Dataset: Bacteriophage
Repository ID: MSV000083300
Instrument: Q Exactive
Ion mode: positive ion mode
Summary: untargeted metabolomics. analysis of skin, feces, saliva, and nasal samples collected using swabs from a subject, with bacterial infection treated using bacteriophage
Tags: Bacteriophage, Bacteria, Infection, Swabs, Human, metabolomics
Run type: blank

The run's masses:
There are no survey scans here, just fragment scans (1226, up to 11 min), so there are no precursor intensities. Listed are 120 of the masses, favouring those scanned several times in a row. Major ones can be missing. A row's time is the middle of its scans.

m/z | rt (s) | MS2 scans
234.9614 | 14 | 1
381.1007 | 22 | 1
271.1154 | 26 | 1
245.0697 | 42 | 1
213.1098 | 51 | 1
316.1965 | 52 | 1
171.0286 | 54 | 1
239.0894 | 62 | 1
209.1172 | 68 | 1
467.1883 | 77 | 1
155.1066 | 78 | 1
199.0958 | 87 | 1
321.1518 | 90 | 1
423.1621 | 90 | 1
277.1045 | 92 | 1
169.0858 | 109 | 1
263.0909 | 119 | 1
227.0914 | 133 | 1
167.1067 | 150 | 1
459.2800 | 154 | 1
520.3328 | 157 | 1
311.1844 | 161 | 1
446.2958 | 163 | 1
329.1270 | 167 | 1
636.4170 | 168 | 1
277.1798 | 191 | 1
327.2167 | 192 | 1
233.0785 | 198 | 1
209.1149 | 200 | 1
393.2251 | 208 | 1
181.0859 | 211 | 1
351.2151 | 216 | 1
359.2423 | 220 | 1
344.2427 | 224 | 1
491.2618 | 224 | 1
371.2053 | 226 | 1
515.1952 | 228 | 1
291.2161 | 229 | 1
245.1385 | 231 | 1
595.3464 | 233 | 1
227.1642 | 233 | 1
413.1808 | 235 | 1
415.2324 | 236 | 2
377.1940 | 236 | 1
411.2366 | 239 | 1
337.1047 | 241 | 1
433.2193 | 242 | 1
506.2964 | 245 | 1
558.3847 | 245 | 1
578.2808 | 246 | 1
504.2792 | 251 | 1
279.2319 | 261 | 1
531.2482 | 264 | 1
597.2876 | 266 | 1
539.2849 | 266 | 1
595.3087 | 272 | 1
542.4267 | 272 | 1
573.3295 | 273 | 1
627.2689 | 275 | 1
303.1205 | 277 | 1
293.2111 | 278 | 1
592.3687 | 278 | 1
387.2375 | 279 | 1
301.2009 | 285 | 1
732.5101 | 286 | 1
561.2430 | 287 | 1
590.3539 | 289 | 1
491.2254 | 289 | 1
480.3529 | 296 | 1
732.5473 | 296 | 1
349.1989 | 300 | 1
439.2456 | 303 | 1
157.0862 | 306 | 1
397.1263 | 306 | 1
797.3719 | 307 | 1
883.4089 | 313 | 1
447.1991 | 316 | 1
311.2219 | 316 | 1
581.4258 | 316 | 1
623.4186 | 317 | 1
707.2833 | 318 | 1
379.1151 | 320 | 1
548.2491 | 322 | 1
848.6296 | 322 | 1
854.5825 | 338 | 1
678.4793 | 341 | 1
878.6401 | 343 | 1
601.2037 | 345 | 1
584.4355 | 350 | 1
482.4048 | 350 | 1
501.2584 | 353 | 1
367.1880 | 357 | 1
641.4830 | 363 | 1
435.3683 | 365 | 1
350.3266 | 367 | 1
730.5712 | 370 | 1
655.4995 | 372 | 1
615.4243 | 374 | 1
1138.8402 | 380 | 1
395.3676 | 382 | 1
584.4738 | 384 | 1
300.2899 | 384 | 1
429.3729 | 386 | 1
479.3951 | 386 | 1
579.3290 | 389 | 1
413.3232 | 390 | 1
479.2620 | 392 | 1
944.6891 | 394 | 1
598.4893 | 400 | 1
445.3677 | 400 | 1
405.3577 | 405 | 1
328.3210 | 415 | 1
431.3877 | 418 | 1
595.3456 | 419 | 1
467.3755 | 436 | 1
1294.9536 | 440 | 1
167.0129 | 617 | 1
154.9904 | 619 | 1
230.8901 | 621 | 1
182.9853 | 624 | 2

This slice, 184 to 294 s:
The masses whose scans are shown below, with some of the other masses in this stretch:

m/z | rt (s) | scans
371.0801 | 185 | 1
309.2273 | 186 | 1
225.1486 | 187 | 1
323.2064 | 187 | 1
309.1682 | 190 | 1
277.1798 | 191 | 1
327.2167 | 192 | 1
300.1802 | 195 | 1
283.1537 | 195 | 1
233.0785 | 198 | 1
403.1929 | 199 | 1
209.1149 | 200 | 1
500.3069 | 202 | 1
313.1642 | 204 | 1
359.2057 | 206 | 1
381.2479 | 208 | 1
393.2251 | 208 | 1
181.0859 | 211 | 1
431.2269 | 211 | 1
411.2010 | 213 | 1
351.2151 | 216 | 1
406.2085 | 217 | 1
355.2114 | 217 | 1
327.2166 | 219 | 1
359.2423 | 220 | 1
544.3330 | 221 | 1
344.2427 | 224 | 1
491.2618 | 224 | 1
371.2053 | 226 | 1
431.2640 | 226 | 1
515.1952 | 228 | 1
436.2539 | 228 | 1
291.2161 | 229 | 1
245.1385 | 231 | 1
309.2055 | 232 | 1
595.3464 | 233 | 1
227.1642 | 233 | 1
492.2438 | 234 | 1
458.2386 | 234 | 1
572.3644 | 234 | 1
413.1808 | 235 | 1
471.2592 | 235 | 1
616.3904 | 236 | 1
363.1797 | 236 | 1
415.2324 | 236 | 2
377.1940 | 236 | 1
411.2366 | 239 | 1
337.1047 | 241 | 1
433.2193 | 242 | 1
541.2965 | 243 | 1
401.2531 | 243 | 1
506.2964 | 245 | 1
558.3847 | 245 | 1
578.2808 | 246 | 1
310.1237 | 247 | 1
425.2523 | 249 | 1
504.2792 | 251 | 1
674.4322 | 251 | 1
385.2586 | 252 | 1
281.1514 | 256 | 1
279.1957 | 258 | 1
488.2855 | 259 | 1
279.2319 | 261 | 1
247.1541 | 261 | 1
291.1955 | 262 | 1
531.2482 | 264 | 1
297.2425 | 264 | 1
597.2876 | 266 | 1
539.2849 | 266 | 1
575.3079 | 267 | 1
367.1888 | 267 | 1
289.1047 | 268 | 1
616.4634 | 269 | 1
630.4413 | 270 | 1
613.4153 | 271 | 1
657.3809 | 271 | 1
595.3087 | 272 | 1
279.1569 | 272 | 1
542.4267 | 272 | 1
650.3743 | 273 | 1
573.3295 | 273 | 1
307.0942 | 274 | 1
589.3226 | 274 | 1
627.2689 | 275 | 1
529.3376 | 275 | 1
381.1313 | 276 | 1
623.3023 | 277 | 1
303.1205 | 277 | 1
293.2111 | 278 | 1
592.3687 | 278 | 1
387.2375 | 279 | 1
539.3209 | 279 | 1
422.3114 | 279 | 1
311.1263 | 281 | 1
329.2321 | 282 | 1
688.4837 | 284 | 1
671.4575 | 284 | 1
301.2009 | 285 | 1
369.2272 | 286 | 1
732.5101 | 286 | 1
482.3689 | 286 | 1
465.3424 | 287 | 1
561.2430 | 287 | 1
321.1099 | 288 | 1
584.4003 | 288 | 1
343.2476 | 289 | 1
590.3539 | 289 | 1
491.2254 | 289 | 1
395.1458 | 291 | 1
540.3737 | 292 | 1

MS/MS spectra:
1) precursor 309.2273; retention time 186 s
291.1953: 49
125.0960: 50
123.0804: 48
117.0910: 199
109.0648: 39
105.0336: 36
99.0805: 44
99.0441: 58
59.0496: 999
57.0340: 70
Likely formula C15H32O6 ([M+H]+, ion C15H33O6+). Confidence 0.99. Likely class: Organooxygen compounds.
Chance of each structure for C15H32O6 [M+H]+:
PPG (5), CC(O)COC(C)COC(C)COC(C)COC(C)CO 0.12
something else 0.88
Assigned peaks:
125.0960 C8H13O+
123.0804 C8H11O+
117.0910 C6H13O2+
99.0805 C6H11O+
99.0441 C5H7O2+
59.0496 C3H7O+
57.0340 C3H5O+

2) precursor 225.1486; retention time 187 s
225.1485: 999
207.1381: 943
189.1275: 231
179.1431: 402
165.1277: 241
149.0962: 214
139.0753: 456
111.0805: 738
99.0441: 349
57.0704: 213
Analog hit: 2-(6-hydroxy-6-methyloctyl)-2H-furan-5-one | CCC(C)(O)CCCCCC1C=CC(=O)O1 | [M+H-H2O]+ | delta +15.9949 | +O. Ion formula C13H21O3+. The formula is firmer than the structure.
Assigned peaks:
225.1485 C13H21O3+ (precursor)
207.1381 C13H19O2+
189.1275 C13H17O+
179.1431 C12H19O+
165.1277 C11H17O+
149.0962 C10H13O+
139.0753 C8H11O2+
111.0805 C7H11O+
99.0441 C5H7O2+
57.0704 C4H9+

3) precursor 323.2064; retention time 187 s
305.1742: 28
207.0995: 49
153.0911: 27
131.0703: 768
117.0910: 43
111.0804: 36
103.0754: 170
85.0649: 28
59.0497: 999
Likely formula C15H30O7 ([M+H]+, ion C15H31O7+). Confidence 0.97. Likely class: Organooxygen compounds.
Chance of each structure for C15H30O7 [M+H]+:
CC(O)COC(C)COC(C)COC(C)COC(C)C(=O)O (in silico) 0.16
CC(O)COC(C)COC(C)COC(C)COCCC(=O)O 0.03
something else 0.81
Assigned peaks:
131.0703 C6H11O3+
117.0910 C6H13O2+
103.0754 C5H11O2+
59.0497 C3H7O+

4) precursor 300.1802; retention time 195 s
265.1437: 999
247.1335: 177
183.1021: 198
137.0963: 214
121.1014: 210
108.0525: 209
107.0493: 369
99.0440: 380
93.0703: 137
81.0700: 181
Likely formula C15H22O5 ([M+NH4]+, ion C15H26NO5+). Confidence 0.92.
Assigned peaks:
265.1437 C15H21O4+
247.1335 C15H19O3+
183.1021 C10H15O3+
137.0963 C9H13O+
121.1014 C9H13+
107.0493 C7H7O+
99.0440 C5H7O2+
93.0703 C7H9+
81.0700 C6H9+

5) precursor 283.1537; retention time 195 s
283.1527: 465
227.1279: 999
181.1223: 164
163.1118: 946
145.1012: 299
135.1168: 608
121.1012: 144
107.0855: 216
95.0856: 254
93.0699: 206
Composition C15H23O5+; not identified further. Confidence 1.00.
Assigned peaks:
283.1527 C15H23O5+ (precursor)
227.1279 C12H19O4+
181.1223 C11H17O2+
163.1118 C11H15O+
145.1012 C11H13+
135.1168 C10H15+
121.1012 C9H13+
107.0855 C8H11+
95.0856 C7H11+
93.0699 C7H9+

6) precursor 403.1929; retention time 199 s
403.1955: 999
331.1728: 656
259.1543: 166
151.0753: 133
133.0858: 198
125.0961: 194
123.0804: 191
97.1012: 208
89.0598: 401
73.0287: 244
By mass alone: 133.0858 C6H13O3+, 125.0961 C8H13O+, 123.0804 C8H11O+, 97.1012 C7H13+, 89.0598 C4H9O2+, 73.0287 C3H5O2+. Often a marker: 133.0858 (polyethylene glycol unit), 89.0598 (polyethylene glycol unit); isomers are possible. No confident formula. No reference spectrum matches.

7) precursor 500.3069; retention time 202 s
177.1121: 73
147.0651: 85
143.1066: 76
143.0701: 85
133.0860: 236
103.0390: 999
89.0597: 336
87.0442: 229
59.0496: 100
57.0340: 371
Likely formula C22H42O11 ([M+NH4]+, ion C22H46NO11+). Confidence 0.93. Likely class: Carboxylic acids and derivatives.
Assigned peaks:
177.1121 C8H17O4+
147.0651 C6H11O4+
143.1066 C8H15O2+
143.0701 C7H11O3+
133.0860 C6H13O3+
103.0390 C4H7O3+
89.0597 C4H9O2+
87.0442 C4H7O2+
59.0496 C3H7O+
57.0340 C3H5O+

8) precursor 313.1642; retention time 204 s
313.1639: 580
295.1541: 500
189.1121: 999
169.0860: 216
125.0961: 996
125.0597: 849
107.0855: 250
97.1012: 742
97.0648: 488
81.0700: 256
Composition C16H25O6+; not identified further. Confidence 0.98.
Assigned peaks:
313.1639 C16H25O6+ (precursor)
295.1541 C16H23O5+
189.1121 C9H17O4+
169.0860 C9H13O3+
125.0961 C8H13O+
125.0597 C7H9O2+
107.0855 C8H11+
97.1012 C7H13+
97.0648 C6H9O+
81.0700 C6H9+

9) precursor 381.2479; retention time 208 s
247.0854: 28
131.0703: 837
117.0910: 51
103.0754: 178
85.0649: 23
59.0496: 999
Likely formula C18H36O8 ([M+H]+, ion C18H37O8+). Confidence 0.96. Likely class: Organooxygen compounds.
Chance of each structure for C18H36O8 [M+H]+:
CC(O)COC(C)COC(C)COC(C)COC(C)COC(C)C(=O)O (in silico) 0.18
CC(O)COC(C)COC(C)COC(C)C(=O)OC(C)COC(C)CO 0.05
CC(O)COC(C)COC(C)COC(C)COC(C)COCCC(=O)O 0.03
something else 0.74
Assigned peaks:
131.0703 C6H11O3+
117.0910 C6H13O2+
103.0754 C5H11O2+
59.0496 C3H7O+

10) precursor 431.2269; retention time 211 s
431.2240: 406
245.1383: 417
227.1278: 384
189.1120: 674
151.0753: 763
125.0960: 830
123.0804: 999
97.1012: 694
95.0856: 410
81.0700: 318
Ion formula probably C21H35O9+.
Assigned peaks:
431.2240 C21H35O9+ (precursor)
245.1383 C12H21O5+
227.1278 C12H19O4+
189.1120 C9H17O4+
151.0753 C9H11O2+
125.0960 C8H13O+
123.0804 C8H11O+
97.1012 C7H13+
95.0856 C7H11+
81.0700 C6H9+

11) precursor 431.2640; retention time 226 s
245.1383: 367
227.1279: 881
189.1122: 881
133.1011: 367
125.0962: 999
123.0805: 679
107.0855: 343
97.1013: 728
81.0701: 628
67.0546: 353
Ion formula probably C22H39O8+. Confidence 0.83.
Assigned peaks:
245.1383 C12H21O5+
227.1279 C12H19O4+
189.1122 C9H17O4+
133.1011 C10H13+
125.0962 C8H13O+
123.0805 C8H11O+
107.0855 C8H11+
97.1013 C7H13+
81.0701 C6H9+
67.0546 C5H7+

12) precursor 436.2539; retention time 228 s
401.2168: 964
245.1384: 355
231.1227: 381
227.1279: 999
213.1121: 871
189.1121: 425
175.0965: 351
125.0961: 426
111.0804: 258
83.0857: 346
Ion formula probably C20H38NO9+.
Assigned peaks:
401.2168 C20H33O8+
245.1384 C12H21O5+
231.1227 C11H19O5+
227.1279 C12H19O4+
213.1121 C11H17O4+
189.1121 C9H17O4+
175.0965 C8H15O4+
125.0961 C8H13O+
111.0804 C7H11O+
83.0857 C6H11+

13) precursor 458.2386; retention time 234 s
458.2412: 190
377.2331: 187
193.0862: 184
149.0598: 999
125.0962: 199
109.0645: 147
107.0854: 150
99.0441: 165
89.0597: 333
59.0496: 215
Ion formula probably C22H36NO9+. Confidence 0.61.
Assigned peaks:
458.2412 C22H36NO9+ (precursor)
193.0862 C11H13O3+
149.0598 C9H9O2+
125.0962 C8H13O+
109.0645 C7H9O+
107.0854 C8H11+
99.0441 C5H7O2+
89.0597 C4H9O2+
59.0496 C3H7O+

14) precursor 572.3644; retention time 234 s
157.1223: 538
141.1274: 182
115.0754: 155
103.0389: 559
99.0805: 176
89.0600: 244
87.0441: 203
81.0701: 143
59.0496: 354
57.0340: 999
Tentative formulas, best first: C26H54NO12+, score 0.82. If right, neutral C26H50O12, [M+NH4]+. Under C26H54NO12+: fragment formulas: 157.1223 C9H17O2+, 141.1274 C9H17O+, 115.0754 C6H11O2+, 103.0389 C4H7O3+, 99.0805 C6H11O+, 89.0600 C4H9O2+, 87.0441 C4H7O2+, 81.0701 C6H9+, 59.0496 C3H7O+, 57.0340 C3H5O+. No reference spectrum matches.

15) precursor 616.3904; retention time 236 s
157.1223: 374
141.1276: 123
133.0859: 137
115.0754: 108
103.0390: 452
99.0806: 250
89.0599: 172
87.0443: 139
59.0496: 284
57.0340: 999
Likely formula C28H54O13 ([M+NH4]+, ion C28H58NO13+). This scan alone may not settle the call. Confidence 0.79.
Chance of each structure for C28H54O13 [M+NH4]+:
O=C(CCCCCCCCC(=O)OCCOCCOCCOCCOCCO)OCCOCCOCCOCCO (in silico) 0.06
O=C(O)CCCCCCCCC(=O)OCCOCCOCCOCCOCCOCCOCCOCCOCCO (in silico) 0.05
something else 0.89
Assigned peaks:
157.1223 C9H17O2+
141.1276 C9H17O+
133.0859 C6H13O3+
115.0754 C6H11O2+
103.0390 C4H7O3+
99.0806 C6H11O+
89.0599 C4H9O2+
87.0443 C4H7O2+
59.0496 C3H7O+
57.0340 C3H5O+

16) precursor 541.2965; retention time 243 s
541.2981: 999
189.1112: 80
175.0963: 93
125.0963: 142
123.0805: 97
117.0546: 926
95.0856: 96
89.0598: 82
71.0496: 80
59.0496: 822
By mass alone: 125.0963 C8H13O+, 123.0805 C8H11O+, 117.0546 C5H9O3+, 95.0856 C7H11+, 89.0598 C4H9O2+, 71.0496 C4H7O+, 59.0496 C3H7O+. Tentative formulas, best first: C23H45N2O12+, score 0.39. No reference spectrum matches.

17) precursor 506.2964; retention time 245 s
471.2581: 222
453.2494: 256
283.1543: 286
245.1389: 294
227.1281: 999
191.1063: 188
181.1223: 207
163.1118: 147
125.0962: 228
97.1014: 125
Likely formula C24H40O10 ([M+NH4]+, ion C24H44NO10+). Confidence 0.87.
Assigned peaks:
471.2581 C24H39O9+
453.2494 C24H37O8+
283.1543 C15H23O5+
245.1389 C12H21O5+
227.1281 C12H19O4+
191.1063 C12H15O2+
181.1223 C11H17O2+
163.1118 C11H15O+
125.0962 C8H13O+
97.1014 C7H13+

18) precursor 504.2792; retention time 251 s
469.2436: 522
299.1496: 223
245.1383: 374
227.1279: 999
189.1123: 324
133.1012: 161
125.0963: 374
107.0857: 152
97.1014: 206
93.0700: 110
Precursor loses H2O + NH3 to 469.2436. By mass alone: 133.1012 C10H13+, 125.0963 C8H13O+, 107.0857 C8H11+, 97.1014 C7H13+, 93.0700 C7H9+. Tentative formulas, best first: C24H42NO10+, score 0.43. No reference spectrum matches.

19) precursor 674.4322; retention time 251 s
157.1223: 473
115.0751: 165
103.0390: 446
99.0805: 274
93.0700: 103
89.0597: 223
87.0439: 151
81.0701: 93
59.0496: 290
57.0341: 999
Ion formula probably C31H64NO14+. Confidence 0.61.
Assigned peaks:
157.1223 C9H17O2+
115.0751 C6H11O2+
103.0390 C4H7O3+
99.0805 C6H11O+
93.0700 C7H9+
89.0597 C4H9O2+
87.0439 C4H7O2+
81.0701 C6H9+
59.0496 C3H7O+
57.0341 C3H5O+

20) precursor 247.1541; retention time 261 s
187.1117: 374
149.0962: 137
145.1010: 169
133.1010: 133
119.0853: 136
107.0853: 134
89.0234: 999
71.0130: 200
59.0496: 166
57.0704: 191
Likely formula C12H22O5 ([M+H]+, ion C12H23O5+). Confidence 0.96.
Chance of each structure for C12H22O5 [M+H]+:
dibutyl (s)-malate, CCCCOC(=O)CC(O)C(=O)OCCCC 0.23
something else 0.77
Assigned peaks:
149.0962 C10H13O+
145.1010 C11H13+
133.1010 C10H13+
119.0853 C9H11+
107.0853 C8H11+
89.0234 C3H5O3+
71.0130 C3H3O2+
59.0496 C3H7O+
57.0704 C4H9+

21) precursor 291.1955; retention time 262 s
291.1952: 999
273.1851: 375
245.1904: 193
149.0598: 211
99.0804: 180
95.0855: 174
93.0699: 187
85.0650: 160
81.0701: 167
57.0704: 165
Composition C18H27O3+; not identified further. Confidence 1.00.
Assigned peaks:
291.1952 C18H27O3+ (precursor)
273.1851 C18H25O2+
245.1904 C17H25O+
149.0598 C9H9O2+
99.0804 C6H11O+
95.0855 C7H11+
93.0699 C7H9+
85.0650 C5H9O+
81.0701 C6H9+
57.0704 C4H9+

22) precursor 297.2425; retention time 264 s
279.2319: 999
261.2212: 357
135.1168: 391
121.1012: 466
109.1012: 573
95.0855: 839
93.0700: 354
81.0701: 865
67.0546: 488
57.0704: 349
Composition C18H33O3+; not identified further. Confidence 1.00.
Assigned peaks:
279.2319 C18H31O2+
261.2212 C18H29O+
135.1168 C10H15+
121.1012 C9H13+
109.1012 C8H13+
95.0855 C7H11+
93.0700 C7H9+
81.0701 C6H9+
67.0546 C5H7+
57.0704 C4H9+

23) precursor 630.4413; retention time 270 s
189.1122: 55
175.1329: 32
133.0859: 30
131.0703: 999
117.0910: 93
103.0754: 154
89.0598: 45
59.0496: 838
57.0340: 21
Likely formula C30H60O12 ([M+NH4]+, ion C30H64NO12+). Confidence 0.96.
Chance of each structure for C30H60O12 [M+NH4]+:
CC(O)COC(C)COC(C)COC(C)COC(C)COC(C)COC(C)COC(C)COC(C)COC(C)C(=O)O (in silico) 0.11
CC(O)COC(C)COC(C)COC(C)COC(C)COC(C)COC(C)COC(C)COC(C)COCCC(=O)O 0.04
something else 0.85
Assigned peaks:
189.1122 C9H17O4+
131.0703 C6H11O3+
117.0910 C6H13O2+
103.0754 C5H11O2+
89.0598 C4H9O2+
59.0496 C3H7O+

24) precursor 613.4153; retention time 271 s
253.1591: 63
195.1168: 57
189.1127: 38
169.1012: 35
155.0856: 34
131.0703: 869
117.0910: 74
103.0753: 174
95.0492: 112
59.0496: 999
Elutes with scan 23, and together they fit one molecule, C30H60O12, as [M+NH4]+ there and [M+H]+ here. So this ion is probably C30H61O12+.
Assigned peaks:
253.1591 C18H21O+
195.1168 C15H15+
131.0703 C6H11O3+
117.0910 C6H13O2+
103.0753 C5H11O2+
95.0492 C6H7O+
59.0496 C3H7O+

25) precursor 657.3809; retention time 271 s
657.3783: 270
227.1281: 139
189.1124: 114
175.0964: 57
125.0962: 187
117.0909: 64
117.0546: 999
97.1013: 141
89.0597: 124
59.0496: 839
Comes out with scan 23, and the two masses fit one molecule, C30H60O12, as [M+NH4]+ there and [M+2Na-H]+ here. Going by this scan only: By mass alone: 125.0962 C8H13O+, 117.0909 C6H13O2+, 117.0546 C5H9O3+, 97.1013 C7H13+, 89.0597 C4H9O2+, 59.0496 C3H7O+. No confident formula. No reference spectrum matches.

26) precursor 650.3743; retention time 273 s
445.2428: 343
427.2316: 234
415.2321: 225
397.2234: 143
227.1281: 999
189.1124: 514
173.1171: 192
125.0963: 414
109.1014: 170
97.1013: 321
Ion formula probably C31H56NO13+.
Assigned peaks:
445.2428 C22H37O9+
427.2316 C22H35O8+
415.2321 C21H35O8+
397.2234 C21H33O7+
227.1281 C12H19O4+
189.1124 C9H17O4+
173.1171 C9H17O3+
125.0963 C8H13O+
109.1014 C8H13+
97.1013 C7H13+

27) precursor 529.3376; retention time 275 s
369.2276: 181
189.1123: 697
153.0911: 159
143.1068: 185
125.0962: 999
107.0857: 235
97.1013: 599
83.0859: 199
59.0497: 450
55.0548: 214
Ion formula probably C28H49O9+. Another ion of the same compound would help confirm this. Confidence 0.81.
Assigned peaks:
369.2276 C20H33O6+
189.1123 C9H17O4+
153.0911 C9H13O2+
143.1068 C8H15O2+
125.0962 C8H13O+
107.0857 C8H11+
97.1013 C7H13+
83.0859 C6H11+
59.0497 C3H7O+
55.0548 C4H7+

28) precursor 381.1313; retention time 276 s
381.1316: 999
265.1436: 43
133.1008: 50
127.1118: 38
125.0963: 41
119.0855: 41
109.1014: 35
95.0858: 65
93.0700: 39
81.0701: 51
Ion formula probably C20H22NaO6+. Confidence 0.83.
Assigned peaks:
381.1316 C20H22NaO6+ (precursor)
133.1008 C10H13+
127.1118 C8H15O+
125.0963 C8H13O+
119.0855 C9H11+
109.1014 C8H13+
95.0858 C7H11+
93.0700 C7H9+
81.0701 C6H9+

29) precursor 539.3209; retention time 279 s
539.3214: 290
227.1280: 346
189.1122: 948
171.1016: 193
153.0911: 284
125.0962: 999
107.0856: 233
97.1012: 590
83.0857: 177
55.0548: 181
Ion formula probably C29H47O9+. Another ion of the same compound would help confirm this. Confidence 0.86.
Assigned peaks:
539.3214 C29H47O9+ (precursor)
227.1280 C12H19O4+
189.1122 C9H17O4+
171.1016 C9H15O3+
153.0911 C9H13O2+
125.0962 C8H13O+
107.0856 C8H11+
97.1012 C7H13+
83.0857 C6H11+
55.0548 C4H7+

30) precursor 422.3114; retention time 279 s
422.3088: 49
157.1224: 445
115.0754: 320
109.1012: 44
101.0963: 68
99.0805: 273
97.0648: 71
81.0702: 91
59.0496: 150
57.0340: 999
Likely formula C21H40O7 ([M+NH4]+, ion C21H44NO7+). Confidence 0.90.
Assigned peaks:
422.3088 C21H44NO7+ (precursor)
157.1224 C9H17O2+
115.0754 C6H11O2+
109.1012 C8H13+
101.0963 C6H13O+
99.0805 C6H11O+
97.0648 C6H9O+
81.0702 C6H9+
59.0496 C3H7O+
57.0340 C3H5O+

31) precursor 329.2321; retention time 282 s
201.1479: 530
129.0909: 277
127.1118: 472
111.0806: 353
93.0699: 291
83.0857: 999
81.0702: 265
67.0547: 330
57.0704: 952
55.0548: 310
Ion formula probably C18H33O5+. Confidence 0.81.
Assigned peaks:
201.1479 C11H21O3+
129.0909 C7H13O2+
127.1118 C8H15O+
111.0806 C7H11O+
93.0699 C7H9+
83.0857 C6H11+
81.0702 C6H9+
67.0547 C5H7+
57.0704 C4H9+
55.0548 C4H7+

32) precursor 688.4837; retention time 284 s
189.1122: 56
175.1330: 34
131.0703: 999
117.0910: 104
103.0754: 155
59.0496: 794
Likely formula C33H66O13 ([M+NH4]+, ion C33H70NO13+). Confidence 0.96. Likely class: Organooxygen compounds.
Chance of each structure for C33H66O13 [M+NH4]+:
CC(O)COC(C)COC(C)COC(C)COC(C)COC(C)COC(C)COC(C)COC(C)COC(C)COC(C)C(=O)O (in silico) 0.10
CC(O)COC(C)COC(C)COC(C)COC(C)COC(C)COC(C)COC(C)COC(C)COC(C)COCCC(=O)O 0.08
something else 0.82
Assigned peaks:
189.1122 C9H17O4+
131.0703 C6H11O3+
117.0910 C6H13O2+
103.0754 C5H11O2+
59.0496 C3H7O+

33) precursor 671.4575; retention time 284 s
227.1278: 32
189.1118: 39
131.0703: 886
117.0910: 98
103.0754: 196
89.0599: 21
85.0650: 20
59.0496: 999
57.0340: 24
Elutes with scan 32, and together they fit one molecule, C33H66O13, as [M+NH4]+ there and [M+H]+ here. That would make the ion C33H67O13+.
Assigned peaks:
131.0703 C6H11O3+
117.0910 C6H13O2+
103.0754 C5H11O2+
59.0496 C3H7O+

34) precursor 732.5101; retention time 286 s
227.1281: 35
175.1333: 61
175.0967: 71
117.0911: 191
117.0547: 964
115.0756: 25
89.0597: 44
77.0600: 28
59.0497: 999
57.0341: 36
Ion formula probably C35H74NO14+. Confidence 0.57.
Chance of each structure for C35H70O14 [M+NH4]+:
CC(O)COC(C)COC(C)COC(C)COC(C)COC(C)COC(C)COC(C)COC(C)COC(C)COC(C)COCC(=O)O (in silico) 0.10
something else 0.90
Assigned peaks:
175.1333 C9H19O3+
175.0967 C8H15O4+
117.0911 C6H13O2+
117.0547 C5H9O3+
89.0597 C4H9O2+
59.0497 C3H7O+

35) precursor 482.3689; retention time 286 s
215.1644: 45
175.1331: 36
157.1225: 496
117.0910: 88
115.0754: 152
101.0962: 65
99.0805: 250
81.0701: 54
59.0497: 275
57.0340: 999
Likely formula C24H48O8 ([M+NH4]+, ion C24H52NO8+). Confidence 0.88. Likely class: Organooxygen compounds.
Chance of each structure for C24H48O8 [M+NH4]+:
C=CCOCC(C)OCC(C)OCC(C)OCC(C)OCC(C)OCC(C)OCC(C)O (in silico) 0.22
something else 0.78
Assigned peaks:
215.1644 C12H23O3+
157.1225 C9H17O2+
117.0910 C6H13O2+
115.0754 C6H11O2+
101.0962 C6H13O+
99.0805 C6H11O+
81.0701 C6H9+
59.0497 C3H7O+
57.0340 C3H5O+

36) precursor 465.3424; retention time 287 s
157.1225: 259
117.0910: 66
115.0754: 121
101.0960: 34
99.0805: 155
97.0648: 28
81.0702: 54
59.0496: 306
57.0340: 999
Elutes with scan 35, and together they fit one molecule, C24H48O8, as [M+NH4]+ there and [M+H]+ here. The ion is then C24H49O8+.
Assigned peaks:
157.1225 C9H17O2+
117.0910 C6H13O2+
115.0754 C6H11O2+
99.0805 C6H11O+
81.0702 C6H9+
59.0496 C3H7O+
57.0340 C3H5O+

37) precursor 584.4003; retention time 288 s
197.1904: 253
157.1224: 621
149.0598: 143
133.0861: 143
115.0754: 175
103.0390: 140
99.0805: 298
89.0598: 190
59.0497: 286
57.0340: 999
Tentative formulas, best first: C28H58NO11+, score 0.62. If right, neutral C28H54O11, [M+NH4]+. Under C28H58NO11+: assigned product ions: 197.1904 C13H25O+, 157.1224 C9H17O2+, 149.0598 C9H9O2+, 133.0861 C6H13O3+, 115.0754 C6H11O2+, 103.0390 C4H7O3+, 99.0805 C6H11O+, 89.0598 C4H9O2+, 59.0497 C3H7O+, 57.0340 C3H5O+. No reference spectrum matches.

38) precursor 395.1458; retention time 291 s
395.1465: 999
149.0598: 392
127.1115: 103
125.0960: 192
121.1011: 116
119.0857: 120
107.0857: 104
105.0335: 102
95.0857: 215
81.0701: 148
Level 3: related to the [M+Na]+ ion of 3-Heptanone, 7-(3,4-dihydroxyphenyl)-5-hydroxy-1-(4-hydroxyphenyl)-, O=C(CCc1ccc(O)cc1)CC(O)CCc1ccc(O)c(O)c1, with +C2H2O (+42.0106 Da). Likely C21H24O6, observed as [M+Na]+. The link is tentative.
Assigned peaks:
395.1465 C21H24NaO6+ (precursor)
149.0598 C9H9O2+
125.0960 C8H13O+
121.1011 C9H13+
119.0857 C9H11+
107.0857 C8H11+
95.0857 C7H11+
81.0701 C6H9+

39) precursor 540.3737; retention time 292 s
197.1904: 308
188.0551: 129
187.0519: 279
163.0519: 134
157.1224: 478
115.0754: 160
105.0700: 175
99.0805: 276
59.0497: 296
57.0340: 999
Ion formula probably C26H54NO10+. The call may need more than this one scan. Confidence 0.57.
Assigned peaks:
197.1904 C13H25O+
157.1224 C9H17O2+
115.0754 C6H11O2+
105.0700 C8H9+
99.0805 C6H11O+
59.0497 C3H7O+
57.0340 C3H5O+

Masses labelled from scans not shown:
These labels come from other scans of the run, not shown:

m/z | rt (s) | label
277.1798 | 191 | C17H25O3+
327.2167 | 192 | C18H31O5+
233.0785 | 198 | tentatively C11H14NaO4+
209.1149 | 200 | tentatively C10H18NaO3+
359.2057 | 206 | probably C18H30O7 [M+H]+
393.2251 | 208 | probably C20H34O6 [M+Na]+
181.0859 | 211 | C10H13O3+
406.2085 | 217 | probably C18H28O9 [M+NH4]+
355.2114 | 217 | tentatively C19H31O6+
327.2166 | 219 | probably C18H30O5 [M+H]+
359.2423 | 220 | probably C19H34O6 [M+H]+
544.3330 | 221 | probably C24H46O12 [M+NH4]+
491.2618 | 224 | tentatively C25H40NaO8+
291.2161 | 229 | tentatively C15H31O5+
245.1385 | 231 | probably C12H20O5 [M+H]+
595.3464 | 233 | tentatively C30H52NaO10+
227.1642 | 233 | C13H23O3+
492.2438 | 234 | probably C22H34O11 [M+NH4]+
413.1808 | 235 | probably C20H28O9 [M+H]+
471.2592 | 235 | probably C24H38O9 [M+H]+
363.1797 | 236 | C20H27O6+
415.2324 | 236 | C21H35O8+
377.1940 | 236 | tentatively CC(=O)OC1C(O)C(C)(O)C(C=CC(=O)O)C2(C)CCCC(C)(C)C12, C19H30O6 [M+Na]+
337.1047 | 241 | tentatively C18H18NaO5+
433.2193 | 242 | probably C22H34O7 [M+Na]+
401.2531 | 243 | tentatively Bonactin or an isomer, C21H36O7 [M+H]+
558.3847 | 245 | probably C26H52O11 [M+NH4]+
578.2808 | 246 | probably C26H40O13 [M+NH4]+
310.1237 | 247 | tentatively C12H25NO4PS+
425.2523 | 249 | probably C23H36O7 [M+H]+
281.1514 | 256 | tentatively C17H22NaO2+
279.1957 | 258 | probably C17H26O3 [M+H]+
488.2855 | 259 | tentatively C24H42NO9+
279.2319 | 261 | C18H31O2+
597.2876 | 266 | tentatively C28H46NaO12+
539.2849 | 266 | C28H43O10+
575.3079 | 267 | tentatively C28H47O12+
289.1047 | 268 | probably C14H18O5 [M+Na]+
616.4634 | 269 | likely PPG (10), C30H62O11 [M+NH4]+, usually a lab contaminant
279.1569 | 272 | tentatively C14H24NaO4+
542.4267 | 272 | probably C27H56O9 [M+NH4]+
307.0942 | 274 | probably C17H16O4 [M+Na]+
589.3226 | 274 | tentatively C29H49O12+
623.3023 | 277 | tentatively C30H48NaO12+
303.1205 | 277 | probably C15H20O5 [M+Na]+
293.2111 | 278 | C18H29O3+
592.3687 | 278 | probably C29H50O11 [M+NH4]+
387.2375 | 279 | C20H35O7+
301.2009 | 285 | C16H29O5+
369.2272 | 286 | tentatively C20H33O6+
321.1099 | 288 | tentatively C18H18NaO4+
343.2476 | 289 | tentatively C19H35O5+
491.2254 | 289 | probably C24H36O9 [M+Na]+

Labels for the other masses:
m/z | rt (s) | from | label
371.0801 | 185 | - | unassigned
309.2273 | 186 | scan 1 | probably C15H32O6 [M+H]+
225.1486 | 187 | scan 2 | C13H21O3+
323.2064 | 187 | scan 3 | probably C15H30O7 [M+H]+
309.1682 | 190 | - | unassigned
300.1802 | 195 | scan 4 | probably C15H22O5 [M+NH4]+
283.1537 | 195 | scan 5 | C15H23O5+
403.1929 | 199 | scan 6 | unassigned
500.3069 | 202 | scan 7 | probably C22H42O11 [M+NH4]+
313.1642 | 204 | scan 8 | C16H25O6+
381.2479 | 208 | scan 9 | probably C18H36O8 [M+H]+
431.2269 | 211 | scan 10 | tentatively C21H35O9+
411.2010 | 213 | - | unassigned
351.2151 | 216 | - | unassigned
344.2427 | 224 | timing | probably [M+NH4]+ of the molecule that gives 327.2166 (C18H30O5)
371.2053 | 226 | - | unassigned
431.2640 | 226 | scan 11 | tentatively C22H39O8+
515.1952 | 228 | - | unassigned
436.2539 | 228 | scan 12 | tentatively C20H38NO9+
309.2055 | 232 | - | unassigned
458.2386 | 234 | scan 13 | tentatively C22H36NO9+
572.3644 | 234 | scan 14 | unassigned
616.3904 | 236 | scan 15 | probably C28H54O13 [M+NH4]+
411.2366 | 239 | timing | probably [M+H]+ of the molecule that gives 433.2193 (C22H34O7)
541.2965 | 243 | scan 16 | unassigned
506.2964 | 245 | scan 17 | probably C24H40O10 [M+NH4]+
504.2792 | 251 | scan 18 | unassigned
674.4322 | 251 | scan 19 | tentatively C31H64NO14+
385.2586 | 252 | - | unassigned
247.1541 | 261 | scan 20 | probably C12H22O5 [M+H]+
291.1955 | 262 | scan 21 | C18H27O3+
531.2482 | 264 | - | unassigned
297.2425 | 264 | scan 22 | C18H33O3+
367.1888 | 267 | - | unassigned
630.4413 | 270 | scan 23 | probably C30H60O12 [M+NH4]+
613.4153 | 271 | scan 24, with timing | probably [M+H]+ of the molecule that gives 630.4413 (C30H60O12)
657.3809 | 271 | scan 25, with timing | probably [M+2Na-H]+ of the molecule that gives 630.4413 (C30H60O12)
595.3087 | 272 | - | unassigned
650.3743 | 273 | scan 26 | tentatively C31H56NO13+
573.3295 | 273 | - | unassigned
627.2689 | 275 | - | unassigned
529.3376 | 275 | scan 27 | tentatively C28H49O9+
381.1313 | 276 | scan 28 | tentatively C20H22NaO6+
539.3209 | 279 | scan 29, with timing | probably [M+H-2H2O]+ of the molecule that gives 592.3687 (C29H50O11)
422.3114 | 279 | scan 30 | probably C21H40O7 [M+NH4]+
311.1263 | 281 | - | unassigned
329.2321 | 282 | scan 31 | tentatively C18H33O5+
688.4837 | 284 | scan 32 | probably C33H66O13 [M+NH4]+
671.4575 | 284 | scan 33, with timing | probably [M+H]+ of the molecule that gives 688.4837 (C33H66O13)
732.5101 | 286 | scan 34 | tentatively C35H74NO14+
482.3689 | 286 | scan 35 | probably C24H48O8 [M+NH4]+
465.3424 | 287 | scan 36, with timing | probably [M+H]+ of the molecule that gives 482.3689 (C24H48O8)
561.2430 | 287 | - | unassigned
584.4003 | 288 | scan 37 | unassigned
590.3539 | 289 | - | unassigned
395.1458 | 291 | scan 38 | probably C21H24O6 [M+Na]+
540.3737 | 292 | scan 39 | tentatively C26H54NO10+

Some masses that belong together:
- At 219 s, 2 masses probably come from one molecule, C18H30O5: 327.2166 [M+H]+ and 344.2427 [M+NH4]+.
- At 242 s, 2 masses probably come from one molecule, C22H34O7: 433.2193 [M+Na]+ and 411.2366 [M+H]+.
- At 270 s, 3 masses probably come from one molecule, C30H60O12: 630.4413 [M+NH4]+, 613.4153 [M+H]+ and 657.3809 [M+2Na-H]+.
- At 278 s, 2 masses probably come from one molecule, C29H50O11: 592.3687 [M+NH4]+ and 539.3209 [M+H-2H2O]+.
- At 284 s, 2 masses probably come from one molecule, C33H66O13: 688.4837 [M+NH4]+ and 671.4575 [M+H]+.
- At 286 s, 2 masses probably come from one molecule, C24H48O8: 482.3689 [M+NH4]+ and 465.3424 [M+H]+.